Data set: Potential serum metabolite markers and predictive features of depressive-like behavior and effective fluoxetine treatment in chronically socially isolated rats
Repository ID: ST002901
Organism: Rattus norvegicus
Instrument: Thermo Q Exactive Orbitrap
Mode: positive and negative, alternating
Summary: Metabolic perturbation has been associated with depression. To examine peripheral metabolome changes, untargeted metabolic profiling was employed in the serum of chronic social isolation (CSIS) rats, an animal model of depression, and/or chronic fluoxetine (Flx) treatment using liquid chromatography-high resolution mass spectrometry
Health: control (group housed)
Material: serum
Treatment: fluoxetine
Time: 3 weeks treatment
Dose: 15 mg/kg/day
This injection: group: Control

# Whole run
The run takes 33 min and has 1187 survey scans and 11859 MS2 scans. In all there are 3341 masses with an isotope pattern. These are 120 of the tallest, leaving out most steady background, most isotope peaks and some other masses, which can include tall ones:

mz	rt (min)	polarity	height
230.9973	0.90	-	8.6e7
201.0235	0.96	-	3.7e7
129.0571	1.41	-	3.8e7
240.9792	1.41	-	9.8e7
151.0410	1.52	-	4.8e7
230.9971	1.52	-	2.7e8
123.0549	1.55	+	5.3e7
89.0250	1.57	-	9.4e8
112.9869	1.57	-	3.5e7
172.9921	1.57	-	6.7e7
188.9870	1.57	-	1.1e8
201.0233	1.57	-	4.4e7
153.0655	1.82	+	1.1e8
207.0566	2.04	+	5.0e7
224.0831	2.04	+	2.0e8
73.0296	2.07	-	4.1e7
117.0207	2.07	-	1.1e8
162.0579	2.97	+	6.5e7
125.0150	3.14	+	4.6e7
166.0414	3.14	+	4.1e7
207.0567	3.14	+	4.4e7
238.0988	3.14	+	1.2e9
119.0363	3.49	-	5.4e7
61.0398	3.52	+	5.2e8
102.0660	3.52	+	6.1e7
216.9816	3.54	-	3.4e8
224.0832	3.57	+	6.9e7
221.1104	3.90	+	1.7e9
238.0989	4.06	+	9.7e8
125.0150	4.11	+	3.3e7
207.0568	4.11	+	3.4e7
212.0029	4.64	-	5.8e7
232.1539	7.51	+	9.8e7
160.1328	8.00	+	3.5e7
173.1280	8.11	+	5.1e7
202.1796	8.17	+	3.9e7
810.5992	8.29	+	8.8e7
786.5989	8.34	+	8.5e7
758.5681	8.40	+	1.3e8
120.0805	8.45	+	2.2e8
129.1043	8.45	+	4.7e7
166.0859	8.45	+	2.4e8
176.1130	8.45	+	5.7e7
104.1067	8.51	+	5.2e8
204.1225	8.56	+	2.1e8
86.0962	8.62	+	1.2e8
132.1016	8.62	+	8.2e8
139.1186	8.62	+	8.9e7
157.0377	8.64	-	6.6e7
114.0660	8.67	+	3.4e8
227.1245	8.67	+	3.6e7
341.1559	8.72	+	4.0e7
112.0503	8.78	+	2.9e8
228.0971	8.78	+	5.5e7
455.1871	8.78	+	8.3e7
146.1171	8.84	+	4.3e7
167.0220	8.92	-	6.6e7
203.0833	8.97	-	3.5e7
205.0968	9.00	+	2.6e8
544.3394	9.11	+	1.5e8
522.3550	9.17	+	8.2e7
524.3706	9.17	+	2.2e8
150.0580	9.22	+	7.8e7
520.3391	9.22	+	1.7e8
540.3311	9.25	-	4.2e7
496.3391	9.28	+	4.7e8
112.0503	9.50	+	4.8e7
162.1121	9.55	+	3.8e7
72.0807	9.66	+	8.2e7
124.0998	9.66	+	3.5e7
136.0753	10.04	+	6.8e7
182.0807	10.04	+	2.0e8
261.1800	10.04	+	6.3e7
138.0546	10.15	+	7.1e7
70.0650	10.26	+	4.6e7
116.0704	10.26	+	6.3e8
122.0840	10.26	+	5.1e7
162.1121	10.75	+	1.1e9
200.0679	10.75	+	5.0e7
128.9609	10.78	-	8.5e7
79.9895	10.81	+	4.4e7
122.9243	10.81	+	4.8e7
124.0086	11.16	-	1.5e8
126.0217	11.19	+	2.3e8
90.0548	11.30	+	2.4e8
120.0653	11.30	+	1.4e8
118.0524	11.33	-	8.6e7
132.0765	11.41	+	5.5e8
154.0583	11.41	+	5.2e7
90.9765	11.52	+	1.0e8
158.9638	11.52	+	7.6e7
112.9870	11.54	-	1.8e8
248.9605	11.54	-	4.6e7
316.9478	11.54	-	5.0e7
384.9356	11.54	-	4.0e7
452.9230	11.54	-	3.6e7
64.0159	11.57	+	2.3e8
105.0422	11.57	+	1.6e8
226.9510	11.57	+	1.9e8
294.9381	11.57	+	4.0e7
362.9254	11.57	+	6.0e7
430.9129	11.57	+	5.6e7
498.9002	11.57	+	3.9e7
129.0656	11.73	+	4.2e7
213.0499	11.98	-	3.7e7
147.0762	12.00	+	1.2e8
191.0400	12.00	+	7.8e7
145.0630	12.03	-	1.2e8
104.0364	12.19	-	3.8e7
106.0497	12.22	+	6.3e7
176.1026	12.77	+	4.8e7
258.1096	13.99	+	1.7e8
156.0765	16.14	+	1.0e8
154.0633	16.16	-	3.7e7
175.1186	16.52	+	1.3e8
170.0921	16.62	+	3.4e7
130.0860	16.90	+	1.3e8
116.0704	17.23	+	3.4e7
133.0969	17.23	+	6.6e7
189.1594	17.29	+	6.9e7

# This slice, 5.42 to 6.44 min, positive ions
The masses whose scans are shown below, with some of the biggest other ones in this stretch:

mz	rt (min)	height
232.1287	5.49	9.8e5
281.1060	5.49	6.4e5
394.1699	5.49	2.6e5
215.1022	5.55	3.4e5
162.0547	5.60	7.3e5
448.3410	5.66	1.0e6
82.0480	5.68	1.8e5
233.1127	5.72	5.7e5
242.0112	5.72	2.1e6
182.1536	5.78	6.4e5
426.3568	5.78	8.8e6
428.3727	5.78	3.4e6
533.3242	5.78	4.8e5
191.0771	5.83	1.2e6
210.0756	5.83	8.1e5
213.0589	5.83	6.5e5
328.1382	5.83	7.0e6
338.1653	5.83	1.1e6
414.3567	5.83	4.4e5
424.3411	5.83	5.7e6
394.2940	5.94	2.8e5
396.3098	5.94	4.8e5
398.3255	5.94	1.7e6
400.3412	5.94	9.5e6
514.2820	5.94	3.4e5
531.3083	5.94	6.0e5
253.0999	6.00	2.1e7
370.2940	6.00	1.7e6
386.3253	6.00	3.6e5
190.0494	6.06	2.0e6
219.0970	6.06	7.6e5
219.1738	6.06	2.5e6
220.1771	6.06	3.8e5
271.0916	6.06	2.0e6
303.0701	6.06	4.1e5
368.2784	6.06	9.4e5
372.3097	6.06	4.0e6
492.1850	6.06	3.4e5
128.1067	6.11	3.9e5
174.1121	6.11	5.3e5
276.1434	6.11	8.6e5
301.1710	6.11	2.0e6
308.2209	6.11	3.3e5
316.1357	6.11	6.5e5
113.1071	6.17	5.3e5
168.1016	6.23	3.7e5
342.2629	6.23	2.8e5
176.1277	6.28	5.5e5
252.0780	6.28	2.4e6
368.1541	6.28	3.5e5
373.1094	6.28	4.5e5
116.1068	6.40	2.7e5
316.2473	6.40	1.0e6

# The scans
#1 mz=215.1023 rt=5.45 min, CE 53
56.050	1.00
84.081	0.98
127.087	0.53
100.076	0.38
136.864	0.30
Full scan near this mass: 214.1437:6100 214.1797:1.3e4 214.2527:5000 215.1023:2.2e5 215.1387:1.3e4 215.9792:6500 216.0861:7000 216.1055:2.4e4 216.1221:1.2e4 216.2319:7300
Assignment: Composition C9H15N2O4+; not identified further. Estimated probability 0.97.
Annotated peaks: 56.050 C3H6N+; 84.081 C5H10N+; 100.076 C5H10NO+; 127.087 C6H11N2O+ (C3H4O3 lost)
Possible structures for C9H14N2O4 [M+H]+ (probability): N6-[(2-Propynyloxy)carbonyl]-lysine, C#COC(=O)NCCCCC(N)C(=O)O, p=7%; COC(=O)C1CCCCN=C(C(=O)O)N1 (in silico), p=3%; none of these, p=90%

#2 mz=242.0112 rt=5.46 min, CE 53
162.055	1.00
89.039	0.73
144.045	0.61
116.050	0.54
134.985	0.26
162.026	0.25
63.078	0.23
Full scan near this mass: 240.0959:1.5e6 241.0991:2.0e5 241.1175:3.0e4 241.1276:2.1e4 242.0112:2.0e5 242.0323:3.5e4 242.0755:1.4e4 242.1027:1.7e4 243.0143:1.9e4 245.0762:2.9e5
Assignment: C9H8NO5S+; most likely C9H7NO5S as [M+H]+. No structure assigned. Estimated probability 0.97.
Annotated peaks: 89.039 C7H5+; 116.050 C8H6N+; 144.045 C9H6NO+ (H2O4S lost); 162.055 C9H8NO2+ (SO3 lost)
Possible structures for C9H7NO5S [M+H]+ (probability): 2,8-Quinolinediol 2-sulfate, O=S(=O)(O)Oc1ccc2cccc(O)c2n1, p=7%; O=S(=O)(O)Oc1cc(O)c2ccccc2n1 (in silico), p=4%; none of these, p=89%

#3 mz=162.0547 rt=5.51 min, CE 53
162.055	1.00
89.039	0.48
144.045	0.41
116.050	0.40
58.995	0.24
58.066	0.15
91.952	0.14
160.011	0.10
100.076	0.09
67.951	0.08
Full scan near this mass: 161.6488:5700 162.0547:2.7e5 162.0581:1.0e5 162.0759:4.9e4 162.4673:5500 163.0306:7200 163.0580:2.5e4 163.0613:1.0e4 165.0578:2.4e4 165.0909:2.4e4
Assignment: C9H8NO2+; most likely C9H7NO2 as [M+H]+. No structure assigned. Estimated probability 0.97.
Annotated peaks: 89.039 C7H5+ (C2H3NO2 lost); 116.050 C8H6N+ (CH2O2 lost); 144.045 C9H6NO+ (H2O lost); 162.055 precursor
Possible structures for C9H7NO2 [M+H]+ (probability): quinoline-2,6-diol, Oc1ccc2nc(O)ccc2c1, p=17%; 2,8-Quinolinediol, O=c1ccc2cccc(O)c2[nH]1, p=13%; 2,4-Quinolinediol, Oc1cc(O)c2ccccc2n1, p=7%; 7-hydroxy-1H-quinolin-2-one, O=c1ccc2ccc(O)cc2[nH]1, p=4%; 5-hydroxy-1H-quinolin-2-one, O=c1ccc2c(O)cccc2[nH]1, p=4%; none of these, p=55%

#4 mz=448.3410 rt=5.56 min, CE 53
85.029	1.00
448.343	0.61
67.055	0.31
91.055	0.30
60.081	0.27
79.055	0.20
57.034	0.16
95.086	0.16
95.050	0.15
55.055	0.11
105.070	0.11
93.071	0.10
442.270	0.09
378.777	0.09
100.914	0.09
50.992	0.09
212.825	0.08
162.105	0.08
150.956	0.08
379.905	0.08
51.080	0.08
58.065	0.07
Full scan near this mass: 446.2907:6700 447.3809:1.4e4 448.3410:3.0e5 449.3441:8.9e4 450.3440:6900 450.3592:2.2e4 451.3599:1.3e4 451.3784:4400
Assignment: C27H45NO4, [M+H]+: CAR 20:4 or an isomer (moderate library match). The chain is known only by its carbons and double bonds.
Annotated peaks: 55.055 C4H7+; 57.034 C3H5O+; 58.065 C3H8N+; 60.081 C3H10N+; 67.055 C5H7+; 79.055 C6H7+; 85.029 C4H5O2+; 91.055 C7H7+; 93.071 C7H9+; 95.086 C7H11+; 105.070 C8H9+; 448.343 precursor

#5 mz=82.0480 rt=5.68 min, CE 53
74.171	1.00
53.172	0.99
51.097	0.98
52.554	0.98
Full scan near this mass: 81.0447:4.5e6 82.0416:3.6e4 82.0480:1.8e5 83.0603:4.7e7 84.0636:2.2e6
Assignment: Composition C4H5N2+; not identified further. What was isolated is the M+1 isotope of that ion.

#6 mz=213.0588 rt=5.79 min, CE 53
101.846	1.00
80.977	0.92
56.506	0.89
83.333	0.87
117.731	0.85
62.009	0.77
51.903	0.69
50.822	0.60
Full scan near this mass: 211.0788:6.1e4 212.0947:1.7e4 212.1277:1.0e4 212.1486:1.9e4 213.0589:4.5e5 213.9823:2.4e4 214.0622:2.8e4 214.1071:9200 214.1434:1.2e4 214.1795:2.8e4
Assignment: Tentative composition C5H10N4NaO4+. This ion alone may not settle the call. Much of the strong signal is not assigned to this ion.

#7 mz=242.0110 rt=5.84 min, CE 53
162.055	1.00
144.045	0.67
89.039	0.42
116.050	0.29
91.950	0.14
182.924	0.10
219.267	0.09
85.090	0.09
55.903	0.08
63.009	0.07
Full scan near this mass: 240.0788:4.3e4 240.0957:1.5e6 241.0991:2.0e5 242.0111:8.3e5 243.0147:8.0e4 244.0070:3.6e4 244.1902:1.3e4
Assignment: C9H8NO5S+; most likely C9H7NO5S as [M+H]+. No structure assigned. Estimated probability 0.99.
Annotated peaks: 89.039 C7H5+; 116.050 C8H6N+; 144.045 C9H6NO+ (H2O4S lost); 162.055 C9H8NO2+ (SO3 lost)
Possible structures for C9H7NO5S [M+H]+ (probability): 2,8-Quinolinediol 2-sulfate, O=S(=O)(O)Oc1ccc2cccc(O)c2n1, p=7%; O=S(=O)(O)Oc1cc(O)c2ccccc2n1 (in silico), p=4%; none of these, p=89%

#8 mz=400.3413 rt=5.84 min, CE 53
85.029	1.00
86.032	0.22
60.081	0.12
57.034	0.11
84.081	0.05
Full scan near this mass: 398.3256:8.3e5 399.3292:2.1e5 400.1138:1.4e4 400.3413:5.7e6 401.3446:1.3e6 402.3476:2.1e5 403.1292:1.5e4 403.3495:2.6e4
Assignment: Composition C23H46NO4+; not identified further. Estimated probability 1.00.
Annotated peaks: 57.034 C3H5O+; 60.081 C3H10N+; 84.081 C5H10N+; 85.029 C4H5O2+

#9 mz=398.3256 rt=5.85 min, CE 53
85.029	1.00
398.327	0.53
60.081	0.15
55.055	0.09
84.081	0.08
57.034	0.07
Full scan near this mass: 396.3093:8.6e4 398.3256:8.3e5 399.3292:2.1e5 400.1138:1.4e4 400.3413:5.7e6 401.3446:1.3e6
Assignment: Composition C23H44NO4+; not identified further. Estimated probability 1.00.
Annotated peaks: 55.055 C4H7+; 57.034 C3H5O+; 60.081 C3H10N+; 84.081 C5H10N+; 85.029 C4H5O2+; 398.327 precursor

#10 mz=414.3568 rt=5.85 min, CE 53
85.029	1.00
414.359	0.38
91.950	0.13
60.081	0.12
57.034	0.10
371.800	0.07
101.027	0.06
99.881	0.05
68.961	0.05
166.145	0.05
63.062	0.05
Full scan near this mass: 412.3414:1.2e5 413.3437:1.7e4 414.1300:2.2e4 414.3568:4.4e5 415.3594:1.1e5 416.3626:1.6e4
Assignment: Composition C24H48NO4+; not identified further. Estimated probability 0.99. Likely class: Fatty Acyls.
Annotated peaks: 57.034 C3H5O+; 60.081 C3H10N+; 85.029 C4H5O2+; 414.359 precursor

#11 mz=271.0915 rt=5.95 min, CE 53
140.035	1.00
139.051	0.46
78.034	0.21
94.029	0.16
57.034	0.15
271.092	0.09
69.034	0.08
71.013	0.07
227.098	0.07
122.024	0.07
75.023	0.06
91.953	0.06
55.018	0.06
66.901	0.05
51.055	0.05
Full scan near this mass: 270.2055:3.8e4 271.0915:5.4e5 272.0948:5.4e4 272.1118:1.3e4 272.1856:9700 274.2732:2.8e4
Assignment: C11H15N2O6+; most likely C11H14N2O6 as [M+H]+. No structure assigned. Estimated probability 0.80.
Annotated peaks: 55.018 C3H3O+; 57.034 C3H5O+; 69.034 C4H5O+; 71.013 C3H3O2+; 78.034 C5H4N+; 94.029 C5H4NO+; 122.024 C6H4NO2+; 139.051 C6H7N2O2+; 140.035 C6H6NO3+; 271.092 precursor
Possible structures for C11H14N2O6 [M+H]+ (probability): 1 Beta-ribofuranosylpyridin-4-one 3-carboxamide, NC(=O)c1cn(C2OC(CO)C(O)C2O)ccc1=O, p=13%; NC(=O)c1cccn(C2OC(CO)C(O)C2O)c1=O, p=6%; none of these, p=81%

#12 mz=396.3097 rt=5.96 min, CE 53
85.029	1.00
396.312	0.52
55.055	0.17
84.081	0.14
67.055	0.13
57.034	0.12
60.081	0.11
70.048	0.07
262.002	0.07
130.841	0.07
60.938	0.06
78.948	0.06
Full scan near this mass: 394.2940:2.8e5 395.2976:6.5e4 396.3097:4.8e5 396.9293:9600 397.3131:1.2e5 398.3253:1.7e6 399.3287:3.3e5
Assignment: Composition C23H42NO4+; not identified further. Estimated probability 1.00.
Annotated peaks: 55.055 C4H7+; 57.034 C3H5O+; 60.081 C3H10N+; 67.055 C5H7+; 84.081 C5H10N+; 85.029 C4H5O2+; 396.312 precursor

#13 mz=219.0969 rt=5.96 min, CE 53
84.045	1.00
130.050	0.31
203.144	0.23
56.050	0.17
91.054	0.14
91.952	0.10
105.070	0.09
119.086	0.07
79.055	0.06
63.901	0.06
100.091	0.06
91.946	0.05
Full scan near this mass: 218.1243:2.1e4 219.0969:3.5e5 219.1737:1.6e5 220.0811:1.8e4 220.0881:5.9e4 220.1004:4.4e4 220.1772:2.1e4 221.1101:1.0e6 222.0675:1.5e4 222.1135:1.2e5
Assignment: C8H15N2O5+; most likely C8H14N2O5 as [M+H]+. No structure assigned. Estimated probability 0.97.
Annotated peaks: 56.050 C3H6N+; 79.055 C6H7+; 84.045 C4H6NO+; 91.054 C7H7+; 130.050 C5H8NO3+ (C3H7NO2 lost)

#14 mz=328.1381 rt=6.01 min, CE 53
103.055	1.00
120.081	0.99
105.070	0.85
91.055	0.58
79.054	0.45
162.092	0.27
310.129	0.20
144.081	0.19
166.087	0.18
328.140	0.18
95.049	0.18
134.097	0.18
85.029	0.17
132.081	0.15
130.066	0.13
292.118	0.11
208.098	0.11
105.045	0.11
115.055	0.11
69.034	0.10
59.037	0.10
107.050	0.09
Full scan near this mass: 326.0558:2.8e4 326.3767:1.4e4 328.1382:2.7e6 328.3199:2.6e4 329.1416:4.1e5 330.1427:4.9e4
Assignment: C15H22NO7+; most likely C15H21NO7 as [M+H]+. No structure assigned. Estimated probability 0.99.
Annotated peaks: 69.034 C4H5O+; 79.054 C6H7+; 85.029 C4H5O2+; 91.055 C7H7+; 95.049 C6H7O+; 103.055 C8H7+; 105.070 C8H9+; 107.050 C7H7O+; 115.055 C9H7+; 120.081 C8H10N+; 130.066 C9H8N+; 132.081 C9H10N+; 134.097 C9H12N+; 144.081 C10H10N+; 162.092 C10H12NO+; 166.087 C9H12NO2+; 208.098 C11H14NO3+; 292.118 C15H18NO5+ (2 H2O lost); 310.129 C15H20NO6+ (H2O lost); 328.140 precursor
Possible structures for C15H21NO7 [M+H]+ (probability): O=CC(NC(Cc1ccccc1)C(=O)O)C(O)C(O)C(O)CO, p=13%; O=C(O)C(Cc1ccccc1)NC1OC(CO)C(O)C(O)C1O (in silico), p=5%; none of these, p=82%

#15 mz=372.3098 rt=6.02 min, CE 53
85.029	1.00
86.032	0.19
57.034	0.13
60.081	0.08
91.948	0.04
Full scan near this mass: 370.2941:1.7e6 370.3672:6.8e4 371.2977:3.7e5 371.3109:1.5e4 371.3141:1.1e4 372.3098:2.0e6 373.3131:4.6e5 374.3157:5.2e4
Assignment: Composition C21H42NO4+; not identified further. Estimated probability 1.00.
Annotated peaks: 57.034 C3H5O+; 60.081 C3H10N+; 85.029 C4H5O2+

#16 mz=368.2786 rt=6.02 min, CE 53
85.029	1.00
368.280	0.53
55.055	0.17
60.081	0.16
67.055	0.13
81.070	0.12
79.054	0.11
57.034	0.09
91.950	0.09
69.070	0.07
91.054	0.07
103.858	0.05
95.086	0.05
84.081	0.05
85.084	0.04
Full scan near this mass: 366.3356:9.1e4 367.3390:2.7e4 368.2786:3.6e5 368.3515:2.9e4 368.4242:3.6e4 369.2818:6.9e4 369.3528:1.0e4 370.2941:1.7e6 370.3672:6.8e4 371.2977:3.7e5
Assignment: Composition C21H38NO4+; not identified further. Estimated probability 1.00. Likely class: Fatty Acyls.
Annotated peaks: 55.055 C4H7+; 57.034 C3H5O+; 60.081 C3H10N+; 67.055 C5H7+; 69.070 C5H9+; 79.054 C6H7+; 81.070 C6H9+; 84.081 C5H10N+; 85.029 C4H5O2+; 91.054 C7H7+; 95.086 C7H11+; 368.280 precursor

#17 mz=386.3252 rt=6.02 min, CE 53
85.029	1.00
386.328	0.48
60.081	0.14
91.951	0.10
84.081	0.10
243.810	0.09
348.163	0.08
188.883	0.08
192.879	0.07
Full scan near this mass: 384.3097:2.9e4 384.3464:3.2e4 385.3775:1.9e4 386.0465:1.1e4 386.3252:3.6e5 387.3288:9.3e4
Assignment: Composition C22H44NO4+; not identified further. Estimated probability 0.99.
Annotated peaks: 60.081 C3H10N+; 84.081 C5H10N+; 85.029 C4H5O2+; 386.328 precursor

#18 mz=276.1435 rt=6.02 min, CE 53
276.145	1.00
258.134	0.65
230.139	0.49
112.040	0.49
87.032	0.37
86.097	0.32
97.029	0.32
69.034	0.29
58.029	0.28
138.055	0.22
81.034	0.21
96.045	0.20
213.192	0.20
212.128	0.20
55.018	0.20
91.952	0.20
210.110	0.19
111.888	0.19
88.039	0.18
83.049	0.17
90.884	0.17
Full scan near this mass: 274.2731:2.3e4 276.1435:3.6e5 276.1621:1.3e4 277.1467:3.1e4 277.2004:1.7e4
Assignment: Composition C12H22NO6+; not identified further. Estimated probability 0.97.
Annotated peaks: 55.018 C3H3O+; 58.029 C2H4NO+; 69.034 C4H5O+; 81.034 C5H5O+; 83.049 C5H7O+; 86.097 C5H12N+; 88.039 C3H6NO2+; 96.045 C5H6NO+; 97.029 C5H5O2+; 112.040 C5H6NO2+; 138.055 C7H8NO2+; 212.128 C11H18NO3+ (CH2O2 + H2O lost); 230.139 C11H20NO4+ (CH2O2 lost); 258.134 C12H20NO5+ (H2O lost); 276.145 precursor
Possible structures for C12H23NO7 [M+H-H2O]+ (probability): CC(C)CC(NC(C=O)C(O)C(O)C(O)CO)C(=O)O, p=13%; none of these, p=87%

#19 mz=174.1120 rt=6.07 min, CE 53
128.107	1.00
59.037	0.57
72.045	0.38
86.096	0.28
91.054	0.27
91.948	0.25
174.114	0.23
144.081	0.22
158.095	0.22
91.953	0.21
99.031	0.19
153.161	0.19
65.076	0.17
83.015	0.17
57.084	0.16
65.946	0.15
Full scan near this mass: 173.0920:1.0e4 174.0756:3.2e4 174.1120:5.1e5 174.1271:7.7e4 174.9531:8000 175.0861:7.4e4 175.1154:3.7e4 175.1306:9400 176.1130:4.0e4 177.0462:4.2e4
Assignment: C8H16NO3+; most likely C8H15NO3 as [M+H]+. No structure assigned. Estimated probability 0.80.
Annotated peaks: 72.045 C3H6NO+; 86.096 C5H12N+ (C3H4O3 lost); 91.054 C7H7+; 128.107 C7H14NO+ (CH2O2 lost); 174.114 precursor

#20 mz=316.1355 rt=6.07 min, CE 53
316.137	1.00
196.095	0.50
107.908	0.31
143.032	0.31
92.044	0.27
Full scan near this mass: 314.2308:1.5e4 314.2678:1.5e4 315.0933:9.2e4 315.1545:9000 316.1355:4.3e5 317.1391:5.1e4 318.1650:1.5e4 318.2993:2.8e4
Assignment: Tentative composition C12H23NNaO7+. Estimated probability 0.59.
Annotated peaks: 143.032 C4H8NaO4+; 196.095 C8H15NNaO3+; 316.137 precursor

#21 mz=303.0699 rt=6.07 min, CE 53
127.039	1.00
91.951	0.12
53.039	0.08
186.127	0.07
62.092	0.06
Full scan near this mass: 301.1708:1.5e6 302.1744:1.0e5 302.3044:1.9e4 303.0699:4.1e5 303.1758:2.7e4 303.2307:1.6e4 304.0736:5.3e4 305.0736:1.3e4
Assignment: Tentative composition C12H15O9+. This scan alone may not settle the call. Estimated probability 0.71.
Annotated peaks: 53.039 C4H5+; 127.039 C6H7O3+
Possible structures for C12H14O9 [M+H]+ (probability): O=C(O)C1OC(Oc2cc(O)cc(O)c2)C(O)C(O)C1O, p=15%; O=C(O)C1OC(Oc2ccc(O)cc2O)C(O)C(O)C1O, p=4%; none of these, p=81%

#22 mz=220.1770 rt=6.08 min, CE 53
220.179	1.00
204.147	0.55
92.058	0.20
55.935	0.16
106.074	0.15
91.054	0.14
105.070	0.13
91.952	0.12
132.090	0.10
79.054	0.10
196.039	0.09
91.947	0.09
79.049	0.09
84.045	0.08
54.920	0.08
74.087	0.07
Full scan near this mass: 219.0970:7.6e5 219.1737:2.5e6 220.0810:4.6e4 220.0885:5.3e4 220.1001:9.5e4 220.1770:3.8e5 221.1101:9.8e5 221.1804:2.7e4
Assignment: Composition C15H23O+; not identified further. What was isolated is the M+1 isotope of that ion.

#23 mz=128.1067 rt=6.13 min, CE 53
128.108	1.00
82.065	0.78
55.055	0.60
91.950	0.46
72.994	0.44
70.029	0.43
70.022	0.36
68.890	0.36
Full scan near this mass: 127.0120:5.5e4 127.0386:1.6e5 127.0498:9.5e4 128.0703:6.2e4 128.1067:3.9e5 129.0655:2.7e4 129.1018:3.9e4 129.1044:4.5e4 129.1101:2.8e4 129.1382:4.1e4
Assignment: C7H14NO+; most likely C7H13NO as [M+H]+. No structure assigned. Estimated probability 0.70.
Annotated peaks: 55.055 C4H7+ (C3H7NO lost); 70.029 C3H4NO+ (C4H10 lost); 82.065 C5H8N+ (C2H6O lost); 128.108 precursor

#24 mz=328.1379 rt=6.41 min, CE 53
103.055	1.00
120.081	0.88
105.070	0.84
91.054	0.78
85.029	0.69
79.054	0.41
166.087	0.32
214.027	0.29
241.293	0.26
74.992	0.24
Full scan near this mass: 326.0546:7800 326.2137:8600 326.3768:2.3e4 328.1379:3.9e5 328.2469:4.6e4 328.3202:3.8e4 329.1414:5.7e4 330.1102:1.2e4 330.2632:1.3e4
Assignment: C15H22NO7+; most likely C15H21NO7 as [M+H]+. No structure assigned. Estimated probability 0.83.
Annotated peaks: 79.054 C6H7+; 85.029 C4H5O2+; 91.054 C7H7+; 103.055 C8H7+; 105.070 C8H9+; 120.081 C8H10N+; 166.087 C9H12NO2+

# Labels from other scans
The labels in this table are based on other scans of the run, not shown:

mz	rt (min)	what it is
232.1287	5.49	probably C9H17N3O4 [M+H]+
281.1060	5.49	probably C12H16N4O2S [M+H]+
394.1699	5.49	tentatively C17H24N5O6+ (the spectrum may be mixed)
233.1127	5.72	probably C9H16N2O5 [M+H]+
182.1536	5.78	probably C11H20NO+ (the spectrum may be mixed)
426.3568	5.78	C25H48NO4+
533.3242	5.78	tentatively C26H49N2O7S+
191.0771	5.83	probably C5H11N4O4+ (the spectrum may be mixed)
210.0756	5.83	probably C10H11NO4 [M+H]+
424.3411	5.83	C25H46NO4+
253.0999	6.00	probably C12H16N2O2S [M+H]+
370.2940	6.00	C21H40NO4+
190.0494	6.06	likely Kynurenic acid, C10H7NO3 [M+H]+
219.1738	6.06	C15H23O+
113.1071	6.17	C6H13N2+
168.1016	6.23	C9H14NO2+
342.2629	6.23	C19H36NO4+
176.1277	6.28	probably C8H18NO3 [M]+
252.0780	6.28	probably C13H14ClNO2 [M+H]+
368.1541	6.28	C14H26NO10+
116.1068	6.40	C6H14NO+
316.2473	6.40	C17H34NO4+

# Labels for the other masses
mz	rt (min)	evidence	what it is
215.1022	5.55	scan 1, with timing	probably [M+H-NH3]+ of the molecule that gives 232.1287 (C9H17N3O4)
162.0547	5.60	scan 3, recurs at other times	probably C9H7NO2 [M+H]+ (perhaps background, or a peak's tail)
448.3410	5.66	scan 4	tentatively CAR 20:4 or an isomer, C27H45NO4 [M+H]+
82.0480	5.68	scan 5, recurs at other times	perhaps an isotope peak of C4H5N2+ (perhaps background, or a peak's tail)
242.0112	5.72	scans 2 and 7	probably C9H7NO5S [M+H]+
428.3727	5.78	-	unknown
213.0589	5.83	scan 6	tentatively C5H10N4NaO4+ (the spectrum may be mixed)
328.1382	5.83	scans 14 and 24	probably C15H21NO7 [M+H]+
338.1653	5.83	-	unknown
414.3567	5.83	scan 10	C24H48NO4+
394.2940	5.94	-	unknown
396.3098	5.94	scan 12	C23H42NO4+
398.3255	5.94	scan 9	C23H44NO4+
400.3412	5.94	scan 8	C23H46NO4+
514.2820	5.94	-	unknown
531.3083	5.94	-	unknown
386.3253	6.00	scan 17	C22H44NO4+
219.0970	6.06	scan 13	probably C8H14N2O5 [M+H]+
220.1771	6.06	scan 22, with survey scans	probably an isotope peak of 219.1738
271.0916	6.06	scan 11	probably C11H14N2O6 [M+H]+
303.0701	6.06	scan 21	tentatively C12H15O9+
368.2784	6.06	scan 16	C21H38NO4+
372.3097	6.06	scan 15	C21H42NO4+
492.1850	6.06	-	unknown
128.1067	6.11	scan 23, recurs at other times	probably C7H13NO [M+H]+ (perhaps background, or a peak's tail)
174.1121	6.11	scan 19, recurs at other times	probably C8H15NO3 [M+H]+ (perhaps background, or a peak's tail)
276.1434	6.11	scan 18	C12H22NO6+
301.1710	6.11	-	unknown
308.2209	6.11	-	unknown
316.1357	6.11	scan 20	tentatively C12H23NNaO7+
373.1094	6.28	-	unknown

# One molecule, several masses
- At 5.49 min, 2 masses probably come from one molecule, C9H17N3O4: 232.1287 [M+H]+ and 215.1022 [M+H-NH3]+.